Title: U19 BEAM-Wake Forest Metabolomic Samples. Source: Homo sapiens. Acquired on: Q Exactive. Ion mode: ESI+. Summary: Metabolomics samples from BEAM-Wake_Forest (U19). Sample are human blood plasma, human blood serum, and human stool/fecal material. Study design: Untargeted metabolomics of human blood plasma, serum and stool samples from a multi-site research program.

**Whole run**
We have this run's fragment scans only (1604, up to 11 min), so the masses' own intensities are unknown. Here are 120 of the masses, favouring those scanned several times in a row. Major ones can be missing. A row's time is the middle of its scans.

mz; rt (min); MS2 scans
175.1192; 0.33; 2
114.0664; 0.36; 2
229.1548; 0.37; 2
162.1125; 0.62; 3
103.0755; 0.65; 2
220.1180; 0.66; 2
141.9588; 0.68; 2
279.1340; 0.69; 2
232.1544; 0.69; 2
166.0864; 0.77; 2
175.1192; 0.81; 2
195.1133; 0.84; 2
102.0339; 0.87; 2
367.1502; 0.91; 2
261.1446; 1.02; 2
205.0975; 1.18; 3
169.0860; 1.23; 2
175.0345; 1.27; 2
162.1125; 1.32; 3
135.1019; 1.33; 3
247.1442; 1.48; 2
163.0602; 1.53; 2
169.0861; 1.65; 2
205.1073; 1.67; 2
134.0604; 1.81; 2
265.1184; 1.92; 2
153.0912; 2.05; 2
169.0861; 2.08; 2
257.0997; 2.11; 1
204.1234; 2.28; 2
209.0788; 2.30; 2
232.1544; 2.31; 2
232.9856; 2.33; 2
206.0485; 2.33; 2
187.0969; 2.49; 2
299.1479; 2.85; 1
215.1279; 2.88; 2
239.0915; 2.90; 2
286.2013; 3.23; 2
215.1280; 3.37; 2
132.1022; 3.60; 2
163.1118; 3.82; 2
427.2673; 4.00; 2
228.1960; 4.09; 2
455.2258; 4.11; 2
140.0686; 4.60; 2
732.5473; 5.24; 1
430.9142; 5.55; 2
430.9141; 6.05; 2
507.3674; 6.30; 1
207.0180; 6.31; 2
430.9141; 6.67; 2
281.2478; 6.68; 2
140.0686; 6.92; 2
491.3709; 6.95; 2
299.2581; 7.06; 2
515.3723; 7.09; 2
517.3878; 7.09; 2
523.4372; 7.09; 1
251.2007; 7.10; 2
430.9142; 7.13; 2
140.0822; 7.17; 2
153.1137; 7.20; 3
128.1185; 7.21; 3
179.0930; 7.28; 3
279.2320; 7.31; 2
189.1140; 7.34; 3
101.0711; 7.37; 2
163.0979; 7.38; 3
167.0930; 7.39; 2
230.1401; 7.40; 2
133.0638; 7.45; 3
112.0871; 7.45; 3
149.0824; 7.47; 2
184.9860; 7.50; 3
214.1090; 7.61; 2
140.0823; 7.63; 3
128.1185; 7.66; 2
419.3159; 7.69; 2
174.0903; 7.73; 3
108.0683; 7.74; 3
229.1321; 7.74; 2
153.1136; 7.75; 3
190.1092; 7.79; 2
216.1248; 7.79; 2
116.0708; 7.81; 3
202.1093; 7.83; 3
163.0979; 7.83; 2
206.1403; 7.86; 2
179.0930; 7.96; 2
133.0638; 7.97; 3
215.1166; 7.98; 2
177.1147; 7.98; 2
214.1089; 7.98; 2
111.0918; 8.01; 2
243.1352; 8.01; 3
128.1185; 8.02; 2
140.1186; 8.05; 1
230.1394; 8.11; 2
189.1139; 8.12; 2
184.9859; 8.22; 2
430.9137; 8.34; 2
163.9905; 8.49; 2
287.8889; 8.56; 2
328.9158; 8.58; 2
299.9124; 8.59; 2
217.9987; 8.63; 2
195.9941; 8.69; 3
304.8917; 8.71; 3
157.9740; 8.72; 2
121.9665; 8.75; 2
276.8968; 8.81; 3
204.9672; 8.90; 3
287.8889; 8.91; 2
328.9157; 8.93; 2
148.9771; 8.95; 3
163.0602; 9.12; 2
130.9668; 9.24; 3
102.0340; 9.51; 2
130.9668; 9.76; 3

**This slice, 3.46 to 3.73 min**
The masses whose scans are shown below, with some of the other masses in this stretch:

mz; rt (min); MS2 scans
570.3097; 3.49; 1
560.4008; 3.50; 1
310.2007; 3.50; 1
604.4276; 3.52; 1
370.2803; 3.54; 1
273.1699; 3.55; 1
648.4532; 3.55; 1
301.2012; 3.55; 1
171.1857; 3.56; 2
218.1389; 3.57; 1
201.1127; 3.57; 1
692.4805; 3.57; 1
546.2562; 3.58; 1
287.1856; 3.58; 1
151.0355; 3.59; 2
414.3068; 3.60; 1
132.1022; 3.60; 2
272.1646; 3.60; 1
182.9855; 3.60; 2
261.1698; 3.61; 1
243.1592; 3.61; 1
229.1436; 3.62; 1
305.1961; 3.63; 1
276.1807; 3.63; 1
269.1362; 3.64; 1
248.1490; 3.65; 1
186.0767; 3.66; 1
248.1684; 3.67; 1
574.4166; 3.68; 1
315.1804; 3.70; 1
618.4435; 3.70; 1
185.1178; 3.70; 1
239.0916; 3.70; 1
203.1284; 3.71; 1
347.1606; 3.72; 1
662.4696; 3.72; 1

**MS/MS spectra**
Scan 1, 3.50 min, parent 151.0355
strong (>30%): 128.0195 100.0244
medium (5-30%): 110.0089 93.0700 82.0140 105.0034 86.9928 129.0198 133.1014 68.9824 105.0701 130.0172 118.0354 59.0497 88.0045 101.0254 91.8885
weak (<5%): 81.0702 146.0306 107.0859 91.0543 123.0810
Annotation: Likely magnesium adduct ion: MgC5H7N2O2+.

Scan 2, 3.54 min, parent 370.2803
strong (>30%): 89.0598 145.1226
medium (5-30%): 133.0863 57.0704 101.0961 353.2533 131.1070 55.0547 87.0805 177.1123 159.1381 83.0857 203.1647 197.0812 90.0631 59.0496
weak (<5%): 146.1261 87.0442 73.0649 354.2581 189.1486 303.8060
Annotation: Likely formula C17H36O7 ([M+NH4]+, ion C17H40NO7+).
Possible structures for C17H36O7 [M+NH4]+ (probability): 0.12 CCCCOCCOCCOCCCOCCOCCOCCO (in silico); 0.05 CCCCOCCOCCOCCOCCCOCCOCCO (in silico); 0.03 CCCCCOCCOCCOCCOCCOCCOCCO; 0.80 other
Peak formulas, by exact mass: 353.2533: C17H37O7+ (NH3 lost); 203.1647: C11H23O3+; 177.1123: C8H17O4+; 159.1381: C9H19O2+; 145.1226: C8H17O2+; 133.0863: C6H13O3+; 131.1070: C7H15O2+; 101.0961: C6H13O+; 89.0598: C4H9O2+; 87.0805: C5H11O+; 87.0442: C4H7O2+; 83.0857: C6H11+; 73.0649: C4H9O+; 59.0496: C3H7O+; 57.0704: C4H9+; 55.0547: C4H7+

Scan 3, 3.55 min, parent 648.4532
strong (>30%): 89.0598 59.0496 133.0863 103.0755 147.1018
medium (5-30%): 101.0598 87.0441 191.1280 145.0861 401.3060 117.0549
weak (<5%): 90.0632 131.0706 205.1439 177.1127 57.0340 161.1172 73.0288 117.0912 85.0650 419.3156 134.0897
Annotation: Likely formula C30H62O13 ([M+NH4]+, ion C30H66NO13+).
Peak formulas, by exact mass: 205.1439: C10H21O4+; 191.1280: C9H19O4+; 147.1018: C7H15O3+; 145.0861: C7H13O3+; 133.0863: C6H13O3+; 131.0706: C6H11O3+; 117.0549: C5H9O3+; 103.0755: C5H11O2+; 101.0598: C5H9O2+; 89.0598: C4H9O2+; 87.0441: C4H7O2+; 59.0496: C3H7O+

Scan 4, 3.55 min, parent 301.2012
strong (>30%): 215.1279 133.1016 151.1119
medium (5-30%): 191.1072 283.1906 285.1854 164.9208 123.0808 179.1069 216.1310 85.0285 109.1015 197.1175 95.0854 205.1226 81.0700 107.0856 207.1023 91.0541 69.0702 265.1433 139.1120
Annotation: Ion formula probably C16H29O5+.
Possible structures for C16H28O5 [M+H]+ (probability): 0.18 COC1OC2(C)OOC13C(CCO)CCCC3CC2(C)C; 0.10 cyclopentyl 5,5,7-trihydroxy-2-methyldec-3-enoate, CCCC(O)CC(O)(O)C=CC(C)C(=O)OC1CCCC1; 0.72 other
Peak formulas, by exact mass: 283.1906: C16H27O4+ (H2O lost); 215.1279: C11H19O4+ (C5H10O lost); 205.1226: C13H17O2+; 197.1175: C11H17O3+; 151.1119: C10H15O+; 139.1120: C9H15O+; 133.1016: C10H13+; 123.0808: C8H11O+; 109.1015: C8H13+; 107.0856: C8H11+; 95.0854: C7H11+; 91.0541: C7H7+; 85.0285: C4H5O2+; 81.0700: C6H9+; 69.0702: C5H9+

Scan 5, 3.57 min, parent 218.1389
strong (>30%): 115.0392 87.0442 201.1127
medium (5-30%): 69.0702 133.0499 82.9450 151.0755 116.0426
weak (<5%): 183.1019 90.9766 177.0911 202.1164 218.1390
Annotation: The ion is C10H20NO4+.
Peak formulas, by exact mass: 218.1390: C10H20NO4+ precursor; 201.1127: C10H17O4+ (NH3 lost); 183.1019: C10H15O3+ (H2O + NH3 lost); 151.0755: C9H11O2+; 133.0499: C5H9O4+ (C5H11N lost); 115.0392: C5H7O3+; 87.0442: C4H7O2+; 69.0702: C5H9+

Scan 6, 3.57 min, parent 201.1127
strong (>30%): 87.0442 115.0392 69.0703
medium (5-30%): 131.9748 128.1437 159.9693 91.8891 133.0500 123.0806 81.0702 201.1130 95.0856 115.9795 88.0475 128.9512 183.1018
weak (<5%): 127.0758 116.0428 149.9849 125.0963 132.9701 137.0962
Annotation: The ion is C10H17O4+.
Possible structures for C10H16O4 [M+H]+ (probability): 0.18 1,7-dioxacyclododecane-2,6-dione, O=C1CCCC(=O)OCCCCCO1; 0.04 2,2-diethyl-1,3-dioxocane-4,8-dione, CCC1(CC)OC(=O)CCCC(=O)O1; 0.78 other
Peak formulas, by exact mass: 201.1130: C10H17O4+ precursor; 183.1018: C10H15O3+ (H2O lost); 133.0500: C5H9O4+ (C5H8 lost); 127.0758: C7H11O2+ (C3H6O2 lost); 123.0806: C8H11O+ (C2H6O3 lost); 115.0392: C5H7O3+ (C5H10O lost); 95.0856: C7H11+; 87.0442: C4H7O2+; 81.0702: C6H9+; 69.0703: C5H9+

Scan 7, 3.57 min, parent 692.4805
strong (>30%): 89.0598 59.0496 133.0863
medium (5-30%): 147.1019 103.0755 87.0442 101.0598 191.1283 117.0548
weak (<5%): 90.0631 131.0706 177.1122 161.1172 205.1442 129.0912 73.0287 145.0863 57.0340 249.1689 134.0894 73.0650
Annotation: Likely formula C32H66O14 ([M+NH4]+, ion C32H70NO14+).
Peak formulas, by exact mass: 191.1283: C9H19O4+; 147.1019: C7H15O3+; 133.0863: C6H13O3+; 131.0706: C6H11O3+; 117.0548: C5H9O3+; 103.0755: C5H11O2+; 101.0598: C5H9O2+; 89.0598: C4H9O2+; 87.0442: C4H7O2+; 59.0496: C3H7O+

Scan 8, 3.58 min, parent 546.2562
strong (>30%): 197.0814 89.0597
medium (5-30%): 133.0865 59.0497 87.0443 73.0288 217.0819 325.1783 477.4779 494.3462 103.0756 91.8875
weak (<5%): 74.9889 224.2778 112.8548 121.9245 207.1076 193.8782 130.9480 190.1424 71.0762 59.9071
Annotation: By mass alone: 133.0865 C6H13O3+, 103.0756 C5H11O2+, 89.0597 C4H9O2+, 87.0443 C4H7O2+, 73.0288 C3H5O2+, 59.0497 C3H7O+. Possible markers: 133.0865 (polyethylene glycol unit), 89.0597 (polyethylene glycol unit). No confident formula. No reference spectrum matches.

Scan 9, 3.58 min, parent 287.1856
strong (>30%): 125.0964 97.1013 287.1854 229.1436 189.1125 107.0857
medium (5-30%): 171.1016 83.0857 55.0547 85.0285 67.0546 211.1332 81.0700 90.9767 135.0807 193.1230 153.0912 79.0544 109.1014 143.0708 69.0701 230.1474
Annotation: Ion formula probably C15H27O5+.
Peak formulas, by exact mass: 287.1854: C15H27O5+ precursor; 229.1436: C12H21O4+ (C3H6O lost); 211.1332: C12H19O3+ (C3H8O2 lost); 193.1230: C12H17O2+; 189.1125: C9H17O4+ (C6H10O lost); 171.1016: C9H15O3+; 153.0912: C9H13O2+; 143.0708: C7H11O3+; 135.0807: C9H11O+; 125.0964: C8H13O+; 109.1014: C8H13+; 107.0857: C8H11+; 97.1013: C7H13+; 85.0285: C4H5O2+; 83.0857: C6H11+; 81.0700: C6H9+; 79.0544: C6H7+; 69.0701: C5H9+; 67.0546: C5H7+; 55.0547: C4H7+

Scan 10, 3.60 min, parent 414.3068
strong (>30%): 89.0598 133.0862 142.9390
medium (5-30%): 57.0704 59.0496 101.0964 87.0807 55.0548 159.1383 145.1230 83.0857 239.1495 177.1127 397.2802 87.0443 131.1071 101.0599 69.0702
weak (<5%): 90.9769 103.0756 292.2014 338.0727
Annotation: Likely formula C19H40O8 ([M+NH4]+, ion C19H44NO8+). Class: Organooxygen compounds.
Possible structures for C19H40O8 [M+NH4]+ (probability): 0.11 CCCCOCCOCCOCCOCCOCCOCCOCCOC; 0.04 CCCCOCCOCCOCCCOCCOCCOCCOCCO (in silico); 0.03 CCCCCOCCOCCOCCOCCOCCOCCOCCO; 0.03 CCCCOCCOCCOCCOCCOCCCOCCOCCO (in silico); 0.79 other
Peak formulas, by exact mass: 397.2802: C19H41O8+ (NH3 lost); 239.1495: C10H23O6+; 177.1127: C8H17O4+; 159.1383: C9H19O2+; 145.1230: C8H17O2+; 133.0862: C6H13O3+; 131.1071: C7H15O2+; 103.0756: C5H11O2+; 101.0964: C6H13O+; 101.0599: C5H9O2+; 89.0598: C4H9O2+; 87.0807: C5H11O+; 87.0443: C4H7O2+; 83.0857: C6H11+; 69.0702: C5H9+; 59.0496: C3H7O+; 57.0704: C4H9+; 55.0548: C4H7+

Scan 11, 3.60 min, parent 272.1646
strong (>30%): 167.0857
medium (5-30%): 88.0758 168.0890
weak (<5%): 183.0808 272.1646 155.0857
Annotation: Level 2: Diphenhydramine-N-oxide | C17H21NO2 | [M+H]+ | C[N+](C)([O-])CCOC(c1ccccc1)c1ccccc1 Regioisomers cannot be ruled out by MS2.
Peak formulas, by exact mass: 272.1646: C17H22NO2+ precursor; 167.0857: C13H11+ (piece *C(c1ccccc1)c1ccccc1); 155.0857: C12H11+; 88.0758: C4H10NO+ (piece *CC[N+](C)(C)[O-])

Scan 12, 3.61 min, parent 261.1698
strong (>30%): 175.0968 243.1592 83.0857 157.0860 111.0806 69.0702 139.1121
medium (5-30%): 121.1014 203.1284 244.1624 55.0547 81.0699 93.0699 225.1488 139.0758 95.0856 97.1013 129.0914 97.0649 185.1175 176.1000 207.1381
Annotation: Likely formula C13H24O5 ([M+H]+, ion C13H25O5+).
Possible structures for C13H24O5 [M+H]+ (probability): 0.17 10-(3-hydroxypropoxy)-10-oxodecanoic acid, O=C(O)CCCCCCCCC(=O)OCCCO (in silico); 0.83 other
Peak formulas, by exact mass: 243.1592: C13H23O4+ (H2O lost); 225.1488: C13H21O3+ (2 H2O lost); 207.1381: C13H19O2+ (3 H2O lost); 203.1284: C10H19O4+ (C3H6O lost); 185.1175: C10H17O3+ (C3H8O2 lost); 175.0968: C8H15O4+ (C5H10O lost); 157.0860: C8H13O3+; 139.1121: C9H15O+; 139.0758: C8H11O2+; 129.0914: C7H13O2+; 121.1014: C9H13+; 111.0806: C7H11O+; 97.1013: C7H13+; 97.0649: C6H9O+; 95.0856: C7H11+; 93.0699: C7H9+; 83.0857: C6H11+; 81.0699: C6H9+; 69.0702: C5H9+; 55.0547: C4H7+

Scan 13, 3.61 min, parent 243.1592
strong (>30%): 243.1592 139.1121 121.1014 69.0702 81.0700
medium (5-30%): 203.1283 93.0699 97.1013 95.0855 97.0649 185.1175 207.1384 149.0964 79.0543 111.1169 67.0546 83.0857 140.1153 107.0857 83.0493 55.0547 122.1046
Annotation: Elutes with scan 12, and the two masses fit one molecule, C13H24O5, as [M+H]+ there and [M+H-H2O]+ here. The ion is then C13H23O4+.
Peak formulas, by exact mass: 243.1592: C13H23O4+ precursor; 207.1384: C13H19O2+ (2 H2O lost); 203.1283: C10H19O4+ (C3H4 lost); 185.1175: C10H17O3+ (C3H6O lost); 149.0964: C10H13O+; 139.1121: C9H15O+; 121.1014: C9H13+; 111.1169: C8H15+; 107.0857: C8H11+; 97.1013: C7H13+; 97.0649: C6H9O+; 95.0855: C7H11+; 93.0699: C7H9+; 83.0857: C6H11+; 83.0493: C5H7O+; 81.0700: C6H9+; 79.0543: C6H7+; 69.0702: C5H9+; 67.0546: C5H7+; 55.0547: C4H7+

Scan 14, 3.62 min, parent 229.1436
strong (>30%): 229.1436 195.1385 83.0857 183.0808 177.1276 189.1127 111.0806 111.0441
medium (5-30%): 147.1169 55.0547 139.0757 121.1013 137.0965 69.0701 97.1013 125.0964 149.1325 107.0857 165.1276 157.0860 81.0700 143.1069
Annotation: The ion is C12H21O4+.
Peak formulas, by exact mass: 229.1436: C12H21O4+ precursor; 189.1127: C9H17O4+ (C3H4 lost); 165.1276: C11H17O+ (CH2O2 + H2O lost); 157.0860: C8H13O3+ (C4H8O lost); 149.1325: C11H17+ (CH4O4 lost); 147.1169: C11H15+; 143.1069: C8H15O2+ (C4H6O2 lost); 139.0757: C8H11O2+ (C4H10O2 lost); 137.0965: C9H13O+ (C3H8O3 lost); 125.0964: C8H13O+; 121.1013: C9H13+; 111.0806: C7H11O+; 111.0441: C6H7O2+; 107.0857: C8H11+; 97.1013: C7H13+; 83.0857: C6H11+; 81.0700: C6H9+; 69.0701: C5H9+; 55.0547: C4H7+

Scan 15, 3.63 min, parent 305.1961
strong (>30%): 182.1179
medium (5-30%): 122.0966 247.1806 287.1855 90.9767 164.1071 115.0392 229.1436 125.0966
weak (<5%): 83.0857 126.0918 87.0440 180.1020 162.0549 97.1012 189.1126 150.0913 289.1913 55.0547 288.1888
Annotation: The ion is C15H29O6+. This scan alone may not settle the call. Some main peaks are unassigned, so the spectrum may be mixed.

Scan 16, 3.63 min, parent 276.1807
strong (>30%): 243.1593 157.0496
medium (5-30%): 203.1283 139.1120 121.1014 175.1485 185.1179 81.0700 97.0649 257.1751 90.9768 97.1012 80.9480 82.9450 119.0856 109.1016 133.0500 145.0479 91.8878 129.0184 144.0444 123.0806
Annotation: Ion formula probably C13H26NO5+.

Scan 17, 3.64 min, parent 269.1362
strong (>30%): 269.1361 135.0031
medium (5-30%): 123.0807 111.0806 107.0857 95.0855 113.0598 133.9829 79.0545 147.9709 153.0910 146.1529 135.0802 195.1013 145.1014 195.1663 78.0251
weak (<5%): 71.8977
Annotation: By mass alone: 145.1014 C11H13+, 135.0802 C9H11O+, 113.0598 C6H9O2+, 111.0806 C7H11O+, 107.0857 C8H11+, 95.0855 C7H11+, 79.0545 C6H7+. No confident formula. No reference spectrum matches.

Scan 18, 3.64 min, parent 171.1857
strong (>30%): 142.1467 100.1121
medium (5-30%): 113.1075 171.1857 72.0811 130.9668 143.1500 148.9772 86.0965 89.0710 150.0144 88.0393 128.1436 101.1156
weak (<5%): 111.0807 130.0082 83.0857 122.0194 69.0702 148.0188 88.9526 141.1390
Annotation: Likely formula C10H22N2 ([M+H]+, ion C10H23N2+).
Possible structures for C10H22N2 [M+H]+ (probability): 0.17 N,N,N',N'-tetraethylethene-1,2-diamine, CCN(C=CN(CC)CC)CC; 0.83 other
Peak formulas, by exact mass: 171.1857: C10H23N2+ precursor; 128.1436: C8H18N+ (C2H5N lost); 113.1075: C6H13N2+ (C4H10 lost); 100.1121: C6H14N+ (C4H9N lost); 86.0965: C5H12N+ (C5H11N lost); 72.0811: C4H10N+ (C6H13N lost)

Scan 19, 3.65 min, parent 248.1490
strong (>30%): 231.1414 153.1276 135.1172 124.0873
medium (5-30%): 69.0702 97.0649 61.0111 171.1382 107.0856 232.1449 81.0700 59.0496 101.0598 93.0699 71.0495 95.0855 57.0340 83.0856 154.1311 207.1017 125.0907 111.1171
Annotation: Ion formula probably C11H22NO5+. This scan alone may not settle the call.
Peak formulas, by exact mass: 171.1382: C10H19O2+ (CH3NO3 lost); 153.1276: C10H17O+ (CH5NO4 lost); 135.1172: C10H15+; 111.1171: C8H15+; 107.0856: C8H11+; 101.0598: C5H9O2+; 97.0649: C6H9O+; 95.0855: C7H11+; 93.0699: C7H9+; 83.0856: C6H11+; 81.0700: C6H9+; 71.0495: C4H7O+; 69.0702: C5H9+; 59.0496: C3H7O+; 57.0340: C3H5O+

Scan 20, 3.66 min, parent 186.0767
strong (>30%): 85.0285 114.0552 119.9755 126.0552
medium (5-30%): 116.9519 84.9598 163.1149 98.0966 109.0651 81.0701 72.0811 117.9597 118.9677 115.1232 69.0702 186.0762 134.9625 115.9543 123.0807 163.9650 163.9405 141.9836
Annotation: Ion formula probably C8H12NO4+. The call may need more than this one scan.
Peak formulas, by exact mass: 186.0762: C8H12NO4+ precursor; 126.0552: C6H8NO2+ (C2H4O2 lost); 114.0552: C5H8NO2+ (C3H4O2 lost); 109.0651: C7H9O+ (CH3NO3 lost); 98.0966: C6H12N+ (C2O4 lost); 85.0285: C4H5O2+; 81.0701: C6H9+; 72.0811: C4H10N+; 69.0702: C5H9+

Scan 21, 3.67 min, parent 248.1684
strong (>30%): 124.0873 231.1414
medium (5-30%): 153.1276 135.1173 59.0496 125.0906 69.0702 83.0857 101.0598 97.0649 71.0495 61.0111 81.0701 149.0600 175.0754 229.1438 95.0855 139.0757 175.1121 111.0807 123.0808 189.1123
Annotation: The ion is C12H26NO2S+. This scan alone may not settle the call.
Peak formulas, by exact mass: 231.1414: C12H23O2S+ (NH3 lost); 153.1276: C10H17O+; 135.1173: C10H15+; 123.0808: C8H11O+; 111.0807: C7H11O+; 101.0598: C5H9O2+; 97.0649: C6H9O+; 95.0855: C7H11+; 83.0857: C6H11+; 81.0701: C6H9+; 71.0495: C4H7O+; 69.0702: C5H9+; 61.0111: C2H5S+; 59.0496: C3H7O+

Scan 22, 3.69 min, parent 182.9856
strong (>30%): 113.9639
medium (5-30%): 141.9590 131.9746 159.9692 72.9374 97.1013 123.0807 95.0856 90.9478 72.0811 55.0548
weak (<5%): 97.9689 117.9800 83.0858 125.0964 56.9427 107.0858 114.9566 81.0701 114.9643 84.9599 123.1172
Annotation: Reads as inorganic or metal-containing ion.

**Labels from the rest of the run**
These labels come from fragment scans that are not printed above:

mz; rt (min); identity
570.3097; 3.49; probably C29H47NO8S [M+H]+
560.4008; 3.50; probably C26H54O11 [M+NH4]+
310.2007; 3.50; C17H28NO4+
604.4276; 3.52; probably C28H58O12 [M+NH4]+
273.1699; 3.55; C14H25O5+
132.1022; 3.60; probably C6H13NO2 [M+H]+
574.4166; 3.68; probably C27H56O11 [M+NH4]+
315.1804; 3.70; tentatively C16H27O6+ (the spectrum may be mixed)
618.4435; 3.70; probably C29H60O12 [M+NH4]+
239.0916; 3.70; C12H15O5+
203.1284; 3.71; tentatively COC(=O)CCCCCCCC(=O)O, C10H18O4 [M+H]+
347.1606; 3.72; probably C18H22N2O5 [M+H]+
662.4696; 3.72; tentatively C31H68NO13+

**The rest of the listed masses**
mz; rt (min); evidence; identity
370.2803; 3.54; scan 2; probably C17H36O7 [M+NH4]+
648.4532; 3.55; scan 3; probably C30H62O13 [M+NH4]+
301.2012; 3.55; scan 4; tentatively C16H29O5+
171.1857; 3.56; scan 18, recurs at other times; probably C10H22N2 [M+H]+ (perhaps background, or a peak's tail)
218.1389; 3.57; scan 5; C10H20NO4+
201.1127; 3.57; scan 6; C10H17O4+
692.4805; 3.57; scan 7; probably C32H66O14 [M+NH4]+
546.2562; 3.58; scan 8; unlabelled
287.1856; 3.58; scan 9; tentatively C15H27O5+
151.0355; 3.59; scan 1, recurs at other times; probably a magnesium adduct ion (perhaps background, or a peak's tail)
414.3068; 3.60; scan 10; probably C19H40O8 [M+NH4]+
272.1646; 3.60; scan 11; putatively Diphenhydramine-N-oxide, C17H21NO2 [M+H]+
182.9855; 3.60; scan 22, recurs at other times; probably an inorganic or metal-containing ion (perhaps background, or a peak's tail)
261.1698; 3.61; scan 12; probably C13H24O5 [M+H]+
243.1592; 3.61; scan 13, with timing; probably [M+H-H2O]+ of the molecule that gives 261.1698 (C13H24O5)
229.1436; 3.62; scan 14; C12H21O4+
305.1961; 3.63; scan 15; probably C15H29O6+ (the spectrum may be mixed)
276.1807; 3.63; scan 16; tentatively C13H26NO5+
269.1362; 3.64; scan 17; unlabelled
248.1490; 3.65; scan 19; tentatively C11H22NO5+
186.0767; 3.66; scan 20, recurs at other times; tentatively C8H12NO4+ (perhaps background, or a peak's tail)
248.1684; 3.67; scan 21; probably C12H26NO2S+
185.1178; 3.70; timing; probably [M+H-H2O]+ of the molecule that gives 203.1284 (tentatively COC(=O)CCCCCCCC(=O)O)

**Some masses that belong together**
- At 3.61 min, 2 masses probably come from one molecule, C13H24O5: 261.1698 [M+H]+ and 243.1592 [M+H-H2O]+.
- At 3.71 min, 2 masses probably come from one molecule, tentatively COC(=O)CCCCCCCC(=O)O (C10H18O4): 203.1284 [M+H]+ and 185.1178 [M+H-H2O]+.